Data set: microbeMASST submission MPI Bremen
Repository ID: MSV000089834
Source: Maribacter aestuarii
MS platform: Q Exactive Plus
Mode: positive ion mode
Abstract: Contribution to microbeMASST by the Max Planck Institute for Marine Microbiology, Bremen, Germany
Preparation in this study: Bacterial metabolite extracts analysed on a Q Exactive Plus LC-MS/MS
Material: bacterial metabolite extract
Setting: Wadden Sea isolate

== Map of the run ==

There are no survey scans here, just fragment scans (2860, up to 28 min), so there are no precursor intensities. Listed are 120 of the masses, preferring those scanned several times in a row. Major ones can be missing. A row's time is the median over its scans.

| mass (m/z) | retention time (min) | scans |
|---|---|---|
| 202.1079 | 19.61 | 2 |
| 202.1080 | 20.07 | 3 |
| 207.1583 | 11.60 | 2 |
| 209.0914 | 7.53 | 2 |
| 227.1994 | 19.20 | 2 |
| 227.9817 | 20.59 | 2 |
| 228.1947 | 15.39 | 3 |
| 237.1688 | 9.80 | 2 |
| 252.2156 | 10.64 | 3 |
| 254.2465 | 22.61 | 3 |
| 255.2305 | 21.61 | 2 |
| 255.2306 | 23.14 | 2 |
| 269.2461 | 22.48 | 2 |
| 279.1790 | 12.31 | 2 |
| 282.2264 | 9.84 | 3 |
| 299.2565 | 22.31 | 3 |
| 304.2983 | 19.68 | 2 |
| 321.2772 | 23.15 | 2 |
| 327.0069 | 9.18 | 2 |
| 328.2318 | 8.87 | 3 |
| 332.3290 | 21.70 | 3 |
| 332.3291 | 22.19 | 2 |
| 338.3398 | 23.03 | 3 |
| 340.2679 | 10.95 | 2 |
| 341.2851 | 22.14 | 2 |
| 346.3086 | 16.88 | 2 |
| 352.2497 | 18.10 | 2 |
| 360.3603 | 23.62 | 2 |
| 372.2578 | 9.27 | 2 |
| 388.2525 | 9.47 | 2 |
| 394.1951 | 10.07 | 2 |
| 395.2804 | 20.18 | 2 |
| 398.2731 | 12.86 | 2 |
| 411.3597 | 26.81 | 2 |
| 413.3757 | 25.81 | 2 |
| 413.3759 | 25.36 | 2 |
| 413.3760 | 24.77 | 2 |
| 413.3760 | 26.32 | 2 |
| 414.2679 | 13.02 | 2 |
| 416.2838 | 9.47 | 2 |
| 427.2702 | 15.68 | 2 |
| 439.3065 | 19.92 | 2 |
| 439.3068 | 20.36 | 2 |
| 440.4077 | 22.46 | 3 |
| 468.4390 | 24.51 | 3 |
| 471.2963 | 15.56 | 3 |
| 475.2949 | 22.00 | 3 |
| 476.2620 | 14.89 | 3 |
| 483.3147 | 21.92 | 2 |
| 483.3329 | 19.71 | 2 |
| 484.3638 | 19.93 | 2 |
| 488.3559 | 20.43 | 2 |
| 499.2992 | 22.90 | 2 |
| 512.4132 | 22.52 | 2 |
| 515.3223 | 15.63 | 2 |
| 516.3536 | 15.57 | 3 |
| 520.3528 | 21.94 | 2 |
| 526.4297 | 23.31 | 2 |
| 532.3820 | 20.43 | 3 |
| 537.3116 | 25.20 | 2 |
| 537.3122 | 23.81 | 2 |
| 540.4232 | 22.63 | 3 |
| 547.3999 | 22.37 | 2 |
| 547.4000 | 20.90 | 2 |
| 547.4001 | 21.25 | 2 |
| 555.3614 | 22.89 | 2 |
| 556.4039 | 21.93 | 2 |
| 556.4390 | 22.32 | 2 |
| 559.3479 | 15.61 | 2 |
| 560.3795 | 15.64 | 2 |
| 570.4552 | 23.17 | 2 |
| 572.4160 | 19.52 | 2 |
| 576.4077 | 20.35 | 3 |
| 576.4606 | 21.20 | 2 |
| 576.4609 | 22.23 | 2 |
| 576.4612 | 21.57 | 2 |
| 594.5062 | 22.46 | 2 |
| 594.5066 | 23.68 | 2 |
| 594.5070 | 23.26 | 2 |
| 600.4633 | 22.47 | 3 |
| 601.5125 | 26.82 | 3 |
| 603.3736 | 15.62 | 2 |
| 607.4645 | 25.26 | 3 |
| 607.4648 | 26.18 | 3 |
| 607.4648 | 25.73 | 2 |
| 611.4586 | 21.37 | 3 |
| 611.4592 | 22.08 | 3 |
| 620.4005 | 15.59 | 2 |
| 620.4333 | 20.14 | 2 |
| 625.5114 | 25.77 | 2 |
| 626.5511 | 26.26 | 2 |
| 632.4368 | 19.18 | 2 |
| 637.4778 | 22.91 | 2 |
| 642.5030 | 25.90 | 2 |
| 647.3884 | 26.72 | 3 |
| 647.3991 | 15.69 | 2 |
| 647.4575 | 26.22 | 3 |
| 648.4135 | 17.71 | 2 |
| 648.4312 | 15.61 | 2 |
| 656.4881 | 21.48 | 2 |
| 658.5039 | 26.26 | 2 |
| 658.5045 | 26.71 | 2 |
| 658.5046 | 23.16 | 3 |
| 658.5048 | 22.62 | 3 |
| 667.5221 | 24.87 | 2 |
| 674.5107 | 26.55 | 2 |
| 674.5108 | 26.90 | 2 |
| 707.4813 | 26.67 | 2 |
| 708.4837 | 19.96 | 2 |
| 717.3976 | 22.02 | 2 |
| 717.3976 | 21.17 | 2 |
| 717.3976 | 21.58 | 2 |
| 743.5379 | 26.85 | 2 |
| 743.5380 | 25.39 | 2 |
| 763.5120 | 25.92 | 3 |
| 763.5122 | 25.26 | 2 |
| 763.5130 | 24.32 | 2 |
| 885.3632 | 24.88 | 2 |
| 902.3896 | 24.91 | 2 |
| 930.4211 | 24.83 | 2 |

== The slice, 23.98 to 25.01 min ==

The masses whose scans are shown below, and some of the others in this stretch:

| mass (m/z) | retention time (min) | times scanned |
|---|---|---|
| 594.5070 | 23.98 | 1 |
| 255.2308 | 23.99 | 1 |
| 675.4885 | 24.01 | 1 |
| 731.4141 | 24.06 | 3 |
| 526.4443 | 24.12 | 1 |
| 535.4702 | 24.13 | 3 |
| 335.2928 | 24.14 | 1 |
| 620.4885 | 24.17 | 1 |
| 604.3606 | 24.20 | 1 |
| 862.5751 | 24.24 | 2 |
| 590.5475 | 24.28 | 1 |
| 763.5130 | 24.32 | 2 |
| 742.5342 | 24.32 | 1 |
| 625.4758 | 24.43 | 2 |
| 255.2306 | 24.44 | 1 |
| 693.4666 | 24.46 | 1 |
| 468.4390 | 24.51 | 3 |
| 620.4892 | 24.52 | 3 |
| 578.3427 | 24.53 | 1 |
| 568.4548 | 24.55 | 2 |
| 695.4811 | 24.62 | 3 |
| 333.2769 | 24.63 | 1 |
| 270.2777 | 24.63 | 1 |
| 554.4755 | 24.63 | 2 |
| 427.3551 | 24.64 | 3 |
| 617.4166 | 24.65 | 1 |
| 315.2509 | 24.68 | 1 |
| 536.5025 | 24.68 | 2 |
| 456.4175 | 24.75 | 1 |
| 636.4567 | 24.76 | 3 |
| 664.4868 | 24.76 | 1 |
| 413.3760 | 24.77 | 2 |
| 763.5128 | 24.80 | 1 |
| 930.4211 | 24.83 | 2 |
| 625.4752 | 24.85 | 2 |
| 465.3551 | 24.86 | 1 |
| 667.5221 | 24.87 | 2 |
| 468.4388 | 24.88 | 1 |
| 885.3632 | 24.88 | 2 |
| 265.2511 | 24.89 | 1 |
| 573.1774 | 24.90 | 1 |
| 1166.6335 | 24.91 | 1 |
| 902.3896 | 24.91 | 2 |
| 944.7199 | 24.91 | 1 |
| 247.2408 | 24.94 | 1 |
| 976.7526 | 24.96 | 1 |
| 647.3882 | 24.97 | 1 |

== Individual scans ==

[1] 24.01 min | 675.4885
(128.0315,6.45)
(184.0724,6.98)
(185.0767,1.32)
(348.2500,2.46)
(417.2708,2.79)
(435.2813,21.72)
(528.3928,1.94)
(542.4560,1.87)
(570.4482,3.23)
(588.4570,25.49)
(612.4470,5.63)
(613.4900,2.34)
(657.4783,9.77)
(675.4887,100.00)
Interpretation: Composition C37H68N2NaO7+; not identified further. Estimated probability 0.99.
Peaks:
- m/z 128.0315 C3H7NNaO3+
- m/z 348.2500 C19H35NNaO3+
- m/z 417.2708 C22H38N2NaO4+
- m/z 435.2813 C22H40N2NaO5+
- m/z 542.4560 C35H60NO3+
- m/z 570.4482 C34H61NNaO4+ loss of C3H7NO3
- m/z 613.4900 C36H66N2NaO4+ loss of CH2O3
- m/z 675.4887 precursor

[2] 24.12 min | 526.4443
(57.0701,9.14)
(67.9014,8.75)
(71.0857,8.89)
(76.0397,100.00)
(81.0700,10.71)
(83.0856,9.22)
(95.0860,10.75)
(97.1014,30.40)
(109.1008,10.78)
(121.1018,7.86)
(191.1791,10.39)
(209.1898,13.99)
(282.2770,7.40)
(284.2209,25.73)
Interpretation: Likely formula C31H59NO5 ([M+H]+, ion C31H60NO5+). Estimated probability 0.96. Likely class: Carboxylic acids and derivatives.
Candidates for C31H59NO5 [M+H]+, with the chance of each:
- 2-(8-pentadecanoyloxytetradecanoylamino)acetic acid, CCCCCCCCCCCCCCC(=O)OC(CCCCCC)CCCCCCC(=O)NCC(=O)O (16%)
- CCCCCCCCCCCC(CC(=O)NCC(=O)O)OC(=O)CCCCCCCCCCCC(C)C (in silico) (13%)
- not listed (71%)
Peaks:
- m/z 57.0701 C4H9+
- m/z 71.0857 C5H11+
- m/z 76.0397 C2H6NO2+
- m/z 81.0700 C6H9+
- m/z 83.0856 C6H11+
- m/z 95.0860 C7H11+
- m/z 97.1014 C7H13+
- m/z 109.1008 C8H13+
- m/z 121.1018 C9H13+
- m/z 191.1791 C14H23+
- m/z 209.1898 C14H25O+
- m/z 284.2209 C16H30NO3+

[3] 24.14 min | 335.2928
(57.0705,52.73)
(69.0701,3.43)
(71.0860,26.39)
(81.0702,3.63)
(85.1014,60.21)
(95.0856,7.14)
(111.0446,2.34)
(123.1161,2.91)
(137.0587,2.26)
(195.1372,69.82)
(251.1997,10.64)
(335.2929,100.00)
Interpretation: Likely formula C22H38O2 ([M+H]+, ion C22H39O2+). Estimated probability 0.79.
Candidates for C22H38O2 [M+H]+, with the chance of each:
- CC(C)CCCCCCCc1c(O)cc(CCCC(C)C)cc1O (in silico) (6%)
- CCCCCCCCCCc1c(O)cc(CCCC(C)C)cc1O (in silico) (4%)
- not listed (90%)
Peaks:
- m/z 57.0705 C4H9+
- m/z 69.0701 C5H9+
- m/z 71.0860 C5H11+
- m/z 81.0702 C6H9+
- m/z 85.1014 C6H13+
- m/z 95.0856 C7H11+
- m/z 195.1372 C12H19O2+ loss of C10H20
- m/z 251.1997 C16H27O2+ loss of C6H12
- m/z 335.2929 precursor

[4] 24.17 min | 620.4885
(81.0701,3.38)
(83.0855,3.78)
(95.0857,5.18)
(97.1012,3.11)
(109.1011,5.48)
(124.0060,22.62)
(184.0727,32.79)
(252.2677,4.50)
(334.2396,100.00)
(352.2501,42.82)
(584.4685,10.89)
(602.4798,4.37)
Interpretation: Formula only (level 4): C34H69NO6S, [M+H]+.
Peaks:
- m/z 95.0857 C7H11+
- m/z 109.1011 C8H13+
- m/z 124.0060 C2H6NO3S+
- m/z 252.2677 C17H34N+
- m/z 334.2396 C17H36NO3S+
- m/z 352.2501 C17H38NO4S+
- m/z 584.4685 C34H66NO4S+ loss of 2 H2O
- m/z 602.4798 C34H68NO5S+ loss of H2O

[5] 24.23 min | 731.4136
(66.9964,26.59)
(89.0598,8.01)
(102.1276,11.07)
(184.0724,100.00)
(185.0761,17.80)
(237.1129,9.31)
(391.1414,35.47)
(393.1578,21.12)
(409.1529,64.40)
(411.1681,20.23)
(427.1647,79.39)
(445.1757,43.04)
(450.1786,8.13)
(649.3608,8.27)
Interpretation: Fragments with one fitting formula: 102.1276 C6H16N+, 89.0598 C4H9O2+.

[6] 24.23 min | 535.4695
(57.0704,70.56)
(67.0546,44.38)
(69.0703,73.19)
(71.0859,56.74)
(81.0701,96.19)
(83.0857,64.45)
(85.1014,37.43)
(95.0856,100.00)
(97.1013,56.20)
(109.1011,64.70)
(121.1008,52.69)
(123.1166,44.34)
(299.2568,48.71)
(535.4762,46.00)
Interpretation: Likely formula C34H64O5 ([M+H-H2O]+, ion C34H63O4+). Estimated probability 0.81.
Peaks:
- m/z 57.0704 C4H9+
- m/z 67.0546 C5H7+
- m/z 69.0703 C5H9+
- m/z 71.0859 C5H11+
- m/z 81.0701 C6H9+
- m/z 83.0857 C6H11+
- m/z 85.1014 C6H13+
- m/z 95.0856 C7H11+
- m/z 97.1013 C7H13+
- m/z 109.1011 C8H13+
- m/z 121.1008 C9H13+
- m/z 299.2568 C18H35O3+
- m/z 535.4762 precursor

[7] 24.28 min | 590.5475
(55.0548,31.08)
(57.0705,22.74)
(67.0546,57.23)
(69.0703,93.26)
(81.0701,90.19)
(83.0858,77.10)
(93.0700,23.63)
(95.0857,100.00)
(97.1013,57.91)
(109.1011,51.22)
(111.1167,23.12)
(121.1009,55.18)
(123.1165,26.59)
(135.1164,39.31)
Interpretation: Ion formula probably C38H72NO3+. Estimated probability 0.76.
Peaks:
- m/z 55.0548 C4H7+
- m/z 57.0705 C4H9+
- m/z 67.0546 C5H7+
- m/z 69.0703 C5H9+
- m/z 81.0701 C6H9+
- m/z 83.0858 C6H11+
- m/z 93.0700 C7H9+
- m/z 95.0857 C7H11+
- m/z 97.1013 C7H13+
- m/z 109.1011 C8H13+
- m/z 111.1167 C8H15+
- m/z 121.1009 C9H13+
- m/z 135.1164 C10H15+

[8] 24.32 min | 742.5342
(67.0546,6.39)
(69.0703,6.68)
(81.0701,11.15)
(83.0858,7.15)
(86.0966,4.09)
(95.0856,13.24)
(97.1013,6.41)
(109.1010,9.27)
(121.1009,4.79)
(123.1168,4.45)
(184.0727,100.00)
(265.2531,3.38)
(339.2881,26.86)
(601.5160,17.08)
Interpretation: Composition C41H77NO8P+; not identified further. Estimated probability 1.00. Likely class: Glycerophospholipids.
Peaks:
- m/z 67.0546 C5H7+
- m/z 69.0703 C5H9+
- m/z 81.0701 C6H9+
- m/z 83.0858 C6H11+
- m/z 86.0966 C5H12N+
- m/z 95.0856 C7H11+
- m/z 97.1013 C7H13+
- m/z 109.1010 C8H13+
- m/z 121.1009 C9H13+
- m/z 184.0727 C5H15NO4P+
- m/z 339.2881 C21H39O3+

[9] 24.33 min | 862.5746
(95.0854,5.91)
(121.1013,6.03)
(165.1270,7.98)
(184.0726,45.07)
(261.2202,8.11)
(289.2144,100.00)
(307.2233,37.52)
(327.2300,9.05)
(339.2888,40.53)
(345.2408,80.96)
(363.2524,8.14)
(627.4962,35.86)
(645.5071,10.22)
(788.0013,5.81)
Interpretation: Fragments with one fitting formula: 165.1270 C11H17O+, 121.1013 C9H13+, 95.0854 C7H11+.

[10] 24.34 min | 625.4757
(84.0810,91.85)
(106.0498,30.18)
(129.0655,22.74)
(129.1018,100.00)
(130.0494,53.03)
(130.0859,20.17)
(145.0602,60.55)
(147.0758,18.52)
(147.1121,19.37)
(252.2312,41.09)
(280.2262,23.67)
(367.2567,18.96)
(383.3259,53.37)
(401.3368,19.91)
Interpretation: Likely formula C35H64N2O7 ([M+H]+, ion C35H65N2O7+). Estimated probability 0.97.
Candidates for C35H64N2O7 [M+H]+, with the chance of each:
- CCCCCC=CCCCCCCCC(=O)OC(CCCCCCC)CCCCCCC(=O)NCC(=O)NC(CO)C(=O)O (9%)
- CC(C)CCCCCCCC=CCCC(=O)OC(CCCCCCCCCC(C)C)CC(=O)NCC(=O)NC(CO)C(=O)O (in silico) (5%)
- not listed (86%)
Peaks:
- m/z 84.0810 C5H10N+
- m/z 106.0498 C3H8NO3+
- m/z 129.0655 C5H9N2O2+
- m/z 129.1018 C6H13N2O+
- m/z 130.0494 C5H8NO3+
- m/z 130.0859 C6H12NO2+
- m/z 145.0602 C5H9N2O3+
- m/z 147.0758 C5H11N2O3+
- m/z 147.1121 C6H15N2O2+
- m/z 252.2312 C16H30NO+
- m/z 280.2262 C17H30NO2+
- m/z 383.3259 C22H43N2O3+
- m/z 401.3368 C22H45N2O4+

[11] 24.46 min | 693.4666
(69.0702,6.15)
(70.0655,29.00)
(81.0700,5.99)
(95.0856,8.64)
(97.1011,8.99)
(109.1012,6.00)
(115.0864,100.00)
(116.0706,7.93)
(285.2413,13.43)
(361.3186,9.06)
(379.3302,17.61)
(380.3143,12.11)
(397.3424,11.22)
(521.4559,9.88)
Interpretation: Fragments with one fitting formula: 116.0706 C5H10NO2+, 115.0864 C5H11N2O+, 109.1012 C8H13+, 97.1011 C7H13+, 95.0856 C7H11+, 81.0700 C6H9+, 70.0655 C4H8N+, 69.0702 C5H9+. Possible markers: 70.0655 (proline immonium).

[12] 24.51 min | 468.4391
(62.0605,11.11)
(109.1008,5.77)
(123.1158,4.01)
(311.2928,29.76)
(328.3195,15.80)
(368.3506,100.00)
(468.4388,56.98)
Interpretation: Composition C29H58NO3+; not identified further.

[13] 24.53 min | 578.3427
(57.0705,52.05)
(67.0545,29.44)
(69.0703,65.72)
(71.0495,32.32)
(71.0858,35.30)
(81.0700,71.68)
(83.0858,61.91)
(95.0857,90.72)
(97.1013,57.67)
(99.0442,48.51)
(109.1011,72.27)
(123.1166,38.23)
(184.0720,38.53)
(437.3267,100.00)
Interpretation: Composition C28H53NO9P+; not identified further. Estimated probability 0.98.
Peaks:
- m/z 57.0705 C4H9+
- m/z 67.0545 C5H7+
- m/z 69.0703 C5H9+
- m/z 71.0495 C4H7O+
- m/z 71.0858 C5H11+
- m/z 81.0700 C6H9+
- m/z 83.0858 C6H11+
- m/z 95.0857 C7H11+
- m/z 97.1013 C7H13+
- m/z 99.0442 C5H7O2+
- m/z 109.1011 C8H13+
- m/z 437.3267 C26H45O5+ loss of C2H8NO4P

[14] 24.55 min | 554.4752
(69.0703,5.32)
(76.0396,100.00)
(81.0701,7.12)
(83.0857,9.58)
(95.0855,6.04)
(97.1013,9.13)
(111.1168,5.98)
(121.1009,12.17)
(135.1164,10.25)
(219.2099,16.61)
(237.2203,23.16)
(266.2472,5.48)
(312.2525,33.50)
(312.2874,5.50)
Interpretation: Composition C33H64NO5+; not identified further. Estimated probability 1.00.
Peaks:
- m/z 69.0703 C5H9+
- m/z 76.0396 C2H6NO2+
- m/z 81.0701 C6H9+
- m/z 83.0857 C6H11+
- m/z 95.0855 C7H11+
- m/z 97.1013 C7H13+
- m/z 111.1168 C8H15+
- m/z 121.1009 C9H13+
- m/z 135.1164 C10H15+
- m/z 219.2099 C16H27+
- m/z 237.2203 C16H29O+
- m/z 266.2472 C17H32NO+
- m/z 312.2525 C18H34NO3+

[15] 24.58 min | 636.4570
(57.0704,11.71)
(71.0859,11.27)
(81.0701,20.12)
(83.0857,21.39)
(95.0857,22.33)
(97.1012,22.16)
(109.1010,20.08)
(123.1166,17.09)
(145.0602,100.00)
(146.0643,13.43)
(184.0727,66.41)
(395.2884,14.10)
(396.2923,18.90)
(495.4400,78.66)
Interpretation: Composition C33H67NO8P+; not identified further. Estimated probability 1.00.
Peaks:
- m/z 57.0704 C4H9+
- m/z 71.0859 C5H11+
- m/z 81.0701 C6H9+
- m/z 83.0857 C6H11+
- m/z 95.0857 C7H11+
- m/z 97.1012 C7H13+
- m/z 109.1010 C8H13+
- m/z 184.0727 C5H15NO4P+
- m/z 495.4400 C31H59O4+ loss of C2H8NO4P

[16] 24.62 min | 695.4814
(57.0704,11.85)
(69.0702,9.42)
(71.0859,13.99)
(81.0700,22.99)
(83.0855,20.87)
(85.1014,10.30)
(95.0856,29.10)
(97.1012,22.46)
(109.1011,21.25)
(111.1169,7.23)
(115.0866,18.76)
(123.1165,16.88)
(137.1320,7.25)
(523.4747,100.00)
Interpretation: Candidate ion formulas, none certain: C38H67N2O9+, score 0.19. Fragments with one fitting formula: 137.1320 C10H17+, 115.0866 C5H11N2O+, 111.1169 C8H15+, 109.1011 C8H13+, 97.1012 C7H13+, 95.0856 C7H11+, 85.1014 C6H13+, 83.0855 C6H11+, 81.0700 C6H9+, 71.0859 C5H11+, 69.0702 C5H9+.

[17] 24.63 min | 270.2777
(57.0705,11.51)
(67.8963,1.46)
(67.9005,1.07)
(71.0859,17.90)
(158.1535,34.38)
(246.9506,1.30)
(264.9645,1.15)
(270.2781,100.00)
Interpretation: Likely formula C17H35NO ([M+H]+, ion C17H36NO+). Estimated probability 0.97.
Candidates for C17H35NO [M+H]+, with the chance of each:
- N,N-bis(2-ethylhexyl)formamide, CCCCC(CC)CN(C=O)CC(CC)CCCC (28%)
- N,N-dioctylformamide, CCCCCCCCN(C=O)CCCCCCCC (6%)
- N-octylnonanamide, CCCCCCCCNC(=O)CCCCCCCC (4%)
- not listed (62%)
Peaks:
- m/z 57.0705 C4H9+
- m/z 71.0859 C5H11+ loss of C12H25NO
- m/z 158.1535 C9H20NO+ loss of C8H16
- m/z 270.2781 precursor

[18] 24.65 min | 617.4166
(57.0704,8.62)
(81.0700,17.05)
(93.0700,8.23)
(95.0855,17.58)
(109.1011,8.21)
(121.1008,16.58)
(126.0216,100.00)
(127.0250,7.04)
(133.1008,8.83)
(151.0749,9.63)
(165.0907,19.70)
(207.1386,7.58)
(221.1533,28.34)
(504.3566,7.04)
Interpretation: Fragments with one fitting formula: 133.1008 C10H13+, 121.1008 C9H13+, 109.1011 C8H13+, 95.0855 C7H11+, 93.0700 C7H9+, 81.0700 C6H9+.

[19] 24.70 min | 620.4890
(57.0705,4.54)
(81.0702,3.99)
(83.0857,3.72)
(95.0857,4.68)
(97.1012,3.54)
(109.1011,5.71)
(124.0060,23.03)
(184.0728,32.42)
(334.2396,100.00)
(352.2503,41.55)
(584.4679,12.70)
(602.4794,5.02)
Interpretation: Level 4: C34H69NO6S | [M+H]+.
Peaks:
- m/z 57.0705 C4H9+
- m/z 95.0857 C7H11+
- m/z 109.1011 C8H13+
- m/z 124.0060 C2H6NO3S+
- m/z 334.2396 C17H36NO3S+
- m/z 352.2503 C17H38NO4S+
- m/z 602.4794 C34H68NO5S+ loss of H2O

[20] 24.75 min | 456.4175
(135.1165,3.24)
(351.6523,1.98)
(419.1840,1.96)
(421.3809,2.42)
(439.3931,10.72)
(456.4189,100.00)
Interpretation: Composition C31H54NO+; not identified further. Estimated probability 0.97.
Candidates for C31H53NO [M+H]+, with the chance of each:
- 1-[[4-(1-aminocyclotridecyl)phenyl]methyl]cycloundecan-1-ol, NC1(c2ccc(CC3(O)CCCCCCCCCC3)cc2)CCCCCCCCCCCC1 (9%)
- C=CC(=O)N(C)C1CCC2(C)C(CCC3C2CCC2(C)C(C(C)CCCC(C)C)CCC32)C1 (6%)
- C=CC(=O)NC1CCC2(C)C(CCC3C2CCC2(C)C(C(C)CCC(C)C(C)C)CCC32)C1 (5%)
- not listed (80%)
Peaks:
- m/z 135.1165 C10H15+
- m/z 439.3931 C31H51O+ loss of NH3
- m/z 456.4189 precursor

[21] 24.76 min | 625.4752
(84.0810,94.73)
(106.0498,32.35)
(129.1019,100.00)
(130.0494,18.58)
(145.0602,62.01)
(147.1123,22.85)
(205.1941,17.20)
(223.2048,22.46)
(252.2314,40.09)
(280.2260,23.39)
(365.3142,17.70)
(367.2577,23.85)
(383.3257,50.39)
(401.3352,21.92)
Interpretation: Likely formula C35H64N2O7 ([M+H]+, ion C35H65N2O7+). Estimated probability 0.93.
Candidates for C35H64N2O7 [M+H]+, with the chance of each:
- CC(C)CCCCCCCC=CCCC(=O)OC(CCCCCCCCCC(C)C)CC(=O)NCC(=O)NC(CO)C(=O)O (in silico) (6%)
- CCCCCC=CCCCCCCCC(=O)OC(CCCCCCC)CCCCCCC(=O)NCC(=O)NC(CO)C(=O)O (4%)
- CCCCC=CCCCCCCCC(=O)OC(CCCCCCCC)CCCCCCC(=O)NCC(=O)NC(CO)C(=O)O (4%)
- not listed (86%)
Peaks:
- m/z 84.0810 C5H10N+
- m/z 106.0498 C3H8NO3+
- m/z 129.1019 C6H13N2O+
- m/z 130.0494 C5H8NO3+
- m/z 145.0602 C5H9N2O3+
- m/z 147.1123 C6H15N2O2+
- m/z 205.1941 C15H25+
- m/z 223.2048 C15H27O+
- m/z 252.2314 C16H30NO+
- m/z 280.2260 C17H30NO2+
- m/z 367.2577 C20H35N2O4+
- m/z 383.3257 C22H43N2O3+

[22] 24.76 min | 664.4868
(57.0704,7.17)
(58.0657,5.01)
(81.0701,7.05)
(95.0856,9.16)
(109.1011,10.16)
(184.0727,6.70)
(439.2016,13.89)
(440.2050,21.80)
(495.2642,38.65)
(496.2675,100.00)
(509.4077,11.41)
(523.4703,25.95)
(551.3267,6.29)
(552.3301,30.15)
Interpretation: Composition C35H71NO8P+; not identified further. Some main peaks are unassigned, so the spectrum may be mixed.

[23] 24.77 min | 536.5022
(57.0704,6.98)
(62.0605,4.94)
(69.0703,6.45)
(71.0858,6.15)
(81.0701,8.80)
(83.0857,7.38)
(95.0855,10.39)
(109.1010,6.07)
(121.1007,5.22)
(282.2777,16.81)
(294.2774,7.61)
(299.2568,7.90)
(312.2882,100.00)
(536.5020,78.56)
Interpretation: Ion formula probably C34H66NO3+. This scan alone may not settle the call.

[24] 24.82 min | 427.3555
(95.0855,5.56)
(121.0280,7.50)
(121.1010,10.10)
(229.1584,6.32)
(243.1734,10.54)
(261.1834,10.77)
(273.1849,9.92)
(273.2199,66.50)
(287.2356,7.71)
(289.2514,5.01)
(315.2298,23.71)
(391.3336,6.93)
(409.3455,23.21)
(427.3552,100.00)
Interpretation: Composition C29H47O2+; not identified further.

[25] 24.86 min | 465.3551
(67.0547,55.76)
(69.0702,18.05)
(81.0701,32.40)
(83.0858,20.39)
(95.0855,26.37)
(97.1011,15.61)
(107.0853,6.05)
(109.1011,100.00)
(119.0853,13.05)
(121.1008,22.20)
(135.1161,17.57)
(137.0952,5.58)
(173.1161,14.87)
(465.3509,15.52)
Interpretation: Candidate ion formulas, none certain: C28H49O5+, score 0.90. If right, neutral C28H48O5, [M+H]+. If C28H49O5+: peaks explained: 173.1161 C9H17O3+, 137.0952 C9H13O+, 135.1161 C10H15+, 121.1008 C9H13+, 119.0853 C9H11+, 109.1011 C8H13+, 107.0853 C8H11+, 97.1011 C7H13+, 95.0855 C7H11+, 83.0858 C6H11+, 81.0701 C6H9+, 69.0702 C5H9+, 67.0547 C5H7+.

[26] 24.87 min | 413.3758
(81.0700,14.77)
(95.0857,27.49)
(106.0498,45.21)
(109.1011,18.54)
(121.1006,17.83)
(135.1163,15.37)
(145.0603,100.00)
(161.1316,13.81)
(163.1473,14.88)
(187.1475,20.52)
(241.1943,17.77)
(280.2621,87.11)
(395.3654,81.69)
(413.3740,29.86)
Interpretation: Composition C29H49O+; not identified further.

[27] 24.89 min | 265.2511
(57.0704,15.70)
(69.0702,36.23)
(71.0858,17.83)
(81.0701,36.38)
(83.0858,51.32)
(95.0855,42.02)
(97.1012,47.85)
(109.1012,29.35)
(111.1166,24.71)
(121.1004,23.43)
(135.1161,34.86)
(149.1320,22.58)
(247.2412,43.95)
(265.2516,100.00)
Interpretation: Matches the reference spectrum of FA 18:1: C18H34O2, ion [M+H-H2O]+.
Peaks:
- m/z 57.0704 C4H9+
- m/z 69.0702 C5H9+ loss of C13H24O
- m/z 71.0858 C5H11+ loss of C13H22O
- m/z 81.0701 C6H9+ loss of C12H24O
- m/z 83.0858 C6H11+ loss of C12H22O
- m/z 95.0855 C7H11+ loss of C11H22O
- m/z 97.1012 C7H13+ loss of C11H20O
- m/z 109.1012 C8H13+ loss of C10H20O
- m/z 111.1166 C8H15+ loss of C10H18O
- m/z 121.1004 C9H13+ loss of C9H20O
- m/z 135.1161 C10H15+ loss of C8H18O
- m/z 149.1320 C11H17+ loss of C7H16O
- m/z 247.2412 C18H31+ loss of H2O
- m/z 265.2516 precursor

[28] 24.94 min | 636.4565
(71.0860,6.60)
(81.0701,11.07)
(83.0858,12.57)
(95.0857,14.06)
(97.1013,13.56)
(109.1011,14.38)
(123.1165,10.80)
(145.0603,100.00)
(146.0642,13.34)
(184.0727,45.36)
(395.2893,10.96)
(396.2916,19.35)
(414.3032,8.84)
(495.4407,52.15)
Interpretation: Composition C33H67NO8P+; not identified further. Estimated probability 1.00. Likely class: Glycerophospholipids.
Peaks:
- m/z 71.0860 C5H11+
- m/z 81.0701 C6H9+
- m/z 83.0858 C6H11+
- m/z 95.0857 C7H11+
- m/z 97.1013 C7H13+
- m/z 109.1011 C8H13+
- m/z 184.0727 C5H15NO4P+
- m/z 495.4407 C31H59O4+ loss of C2H8NO4P

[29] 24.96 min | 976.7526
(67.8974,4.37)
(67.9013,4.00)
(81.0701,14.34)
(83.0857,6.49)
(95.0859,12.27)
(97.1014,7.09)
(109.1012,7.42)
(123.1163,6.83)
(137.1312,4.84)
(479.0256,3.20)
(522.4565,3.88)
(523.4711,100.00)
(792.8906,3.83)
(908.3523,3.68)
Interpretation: Fragments with one fitting formula: 109.1012 C8H13+, 97.1014 C7H13+, 95.0859 C7H11+, 83.0857 C6H11+, 81.0701 C6H9+.

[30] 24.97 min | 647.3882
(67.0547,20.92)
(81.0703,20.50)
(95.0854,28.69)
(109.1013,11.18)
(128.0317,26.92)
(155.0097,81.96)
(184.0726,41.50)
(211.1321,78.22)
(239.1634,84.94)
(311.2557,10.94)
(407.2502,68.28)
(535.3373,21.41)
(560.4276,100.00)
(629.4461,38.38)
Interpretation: Fragments with one fitting formula: 109.1013 C8H13+, 95.0854 C7H11+, 81.0703 C6H9+, 67.0547 C5H7+.

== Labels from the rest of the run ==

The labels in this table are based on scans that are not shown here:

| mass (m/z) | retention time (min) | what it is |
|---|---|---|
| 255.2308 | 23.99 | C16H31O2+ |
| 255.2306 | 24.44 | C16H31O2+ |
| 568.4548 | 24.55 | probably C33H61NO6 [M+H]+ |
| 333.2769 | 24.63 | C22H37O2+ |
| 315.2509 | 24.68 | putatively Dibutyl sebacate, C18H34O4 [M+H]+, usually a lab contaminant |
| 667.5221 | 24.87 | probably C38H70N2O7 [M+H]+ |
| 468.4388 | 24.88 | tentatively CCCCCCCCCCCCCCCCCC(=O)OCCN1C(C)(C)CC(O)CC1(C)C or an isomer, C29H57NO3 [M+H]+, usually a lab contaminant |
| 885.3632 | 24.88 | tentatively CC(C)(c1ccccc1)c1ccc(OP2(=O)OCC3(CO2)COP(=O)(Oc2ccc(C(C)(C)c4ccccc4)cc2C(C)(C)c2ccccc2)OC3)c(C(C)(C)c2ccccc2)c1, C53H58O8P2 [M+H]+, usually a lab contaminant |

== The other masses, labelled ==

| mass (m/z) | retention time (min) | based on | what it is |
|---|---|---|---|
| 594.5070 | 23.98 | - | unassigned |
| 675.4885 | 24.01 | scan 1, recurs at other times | C37H68N2NaO7+ (perhaps background, or a peak's tail) |
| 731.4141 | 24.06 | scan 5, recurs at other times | unassigned (perhaps background, or a peak's tail) |
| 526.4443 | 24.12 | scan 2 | probably C31H59NO5 [M+H]+ |
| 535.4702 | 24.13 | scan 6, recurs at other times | probably C34H64O5 [M+H-H2O]+ (perhaps background, or a peak's tail) |
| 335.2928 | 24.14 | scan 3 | probably C22H38O2 [M+H]+ |
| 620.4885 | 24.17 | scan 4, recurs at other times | probably C34H69NO6S [M+H]+ (perhaps background, or a peak's tail) |
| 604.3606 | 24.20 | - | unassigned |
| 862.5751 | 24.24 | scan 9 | unassigned |
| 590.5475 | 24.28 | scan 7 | tentatively C38H72NO3+ |
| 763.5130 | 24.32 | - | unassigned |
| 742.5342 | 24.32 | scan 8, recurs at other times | C41H77NO8P+ (perhaps background, or a peak's tail) |
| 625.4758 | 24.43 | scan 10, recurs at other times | probably C35H64N2O7 [M+H]+ (perhaps background, or a peak's tail) |
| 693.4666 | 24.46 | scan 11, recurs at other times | unassigned (perhaps background, or a peak's tail) |
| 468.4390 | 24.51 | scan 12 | probably C29H58NO3+ |
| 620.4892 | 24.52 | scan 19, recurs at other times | probably C34H69NO6S [M+H]+ (perhaps background, or a peak's tail) |
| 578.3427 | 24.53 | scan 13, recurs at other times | C28H53NO9P+ (perhaps background, or a peak's tail) |
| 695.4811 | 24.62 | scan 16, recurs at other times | unassigned (perhaps background, or a peak's tail) |
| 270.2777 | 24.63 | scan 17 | probably C17H35NO [M+H]+ |
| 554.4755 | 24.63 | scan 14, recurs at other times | C33H64NO5+ (perhaps background, or a peak's tail) |
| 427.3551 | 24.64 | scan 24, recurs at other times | probably C29H47O2+ (perhaps background, or a peak's tail) |
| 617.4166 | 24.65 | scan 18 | unassigned |
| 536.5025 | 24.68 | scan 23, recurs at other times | tentatively C34H66NO3+ (perhaps background, or a peak's tail) |
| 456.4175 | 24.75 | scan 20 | C31H54NO+ |
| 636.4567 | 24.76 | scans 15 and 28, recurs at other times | C33H67NO8P+ (perhaps background, or a peak's tail) |
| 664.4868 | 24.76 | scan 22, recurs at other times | probably C35H71NO8P+ (the spectrum may be mixed) (perhaps background, or a peak's tail) |
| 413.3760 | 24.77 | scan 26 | probably C29H49O+ |
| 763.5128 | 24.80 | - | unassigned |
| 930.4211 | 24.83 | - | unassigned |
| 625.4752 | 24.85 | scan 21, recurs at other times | probably C35H64N2O7 [M+H]+ (perhaps background, or a peak's tail) |
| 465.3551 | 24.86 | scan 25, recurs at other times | unassigned (perhaps background, or a peak's tail) |
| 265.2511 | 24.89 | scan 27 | putatively FA 18:1, C18H34O2 [M+H-H2O]+ |
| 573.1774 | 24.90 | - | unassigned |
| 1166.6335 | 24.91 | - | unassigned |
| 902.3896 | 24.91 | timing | probably [M+NH4]+ of the molecule that gives 885.3632 (C53H58O8P2), usually a lab contaminant |
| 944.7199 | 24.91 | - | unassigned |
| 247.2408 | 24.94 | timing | probably [M+H-2H2O]+ of the molecule that gives 265.2511 (putatively FA 18:1) |
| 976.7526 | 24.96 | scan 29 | unassigned |
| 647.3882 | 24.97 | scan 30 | unassigned |

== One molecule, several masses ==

- At 24.88 min, 2 masses probably come from one molecule, tentatively CC(C)(c1ccccc1)c1ccc(OP2(=O)OCC3(CO2)COP(=O)(Oc2ccc(C(C)(C)c4ccccc4)cc2C(C)(C)c2ccccc2)OC3)c(C(C)(C)c2ccccc2)c1 (C53H58O8P2), usually a lab contaminant: 885.3632 [M+H]+ and 902.3896 [M+NH4]+.
- At 24.89 min, 2 masses probably come from one molecule, putatively FA 18:1 (C18H34O2): 265.2511 [M+H-H2O]+ and 247.2408 [M+H-2H2O]+.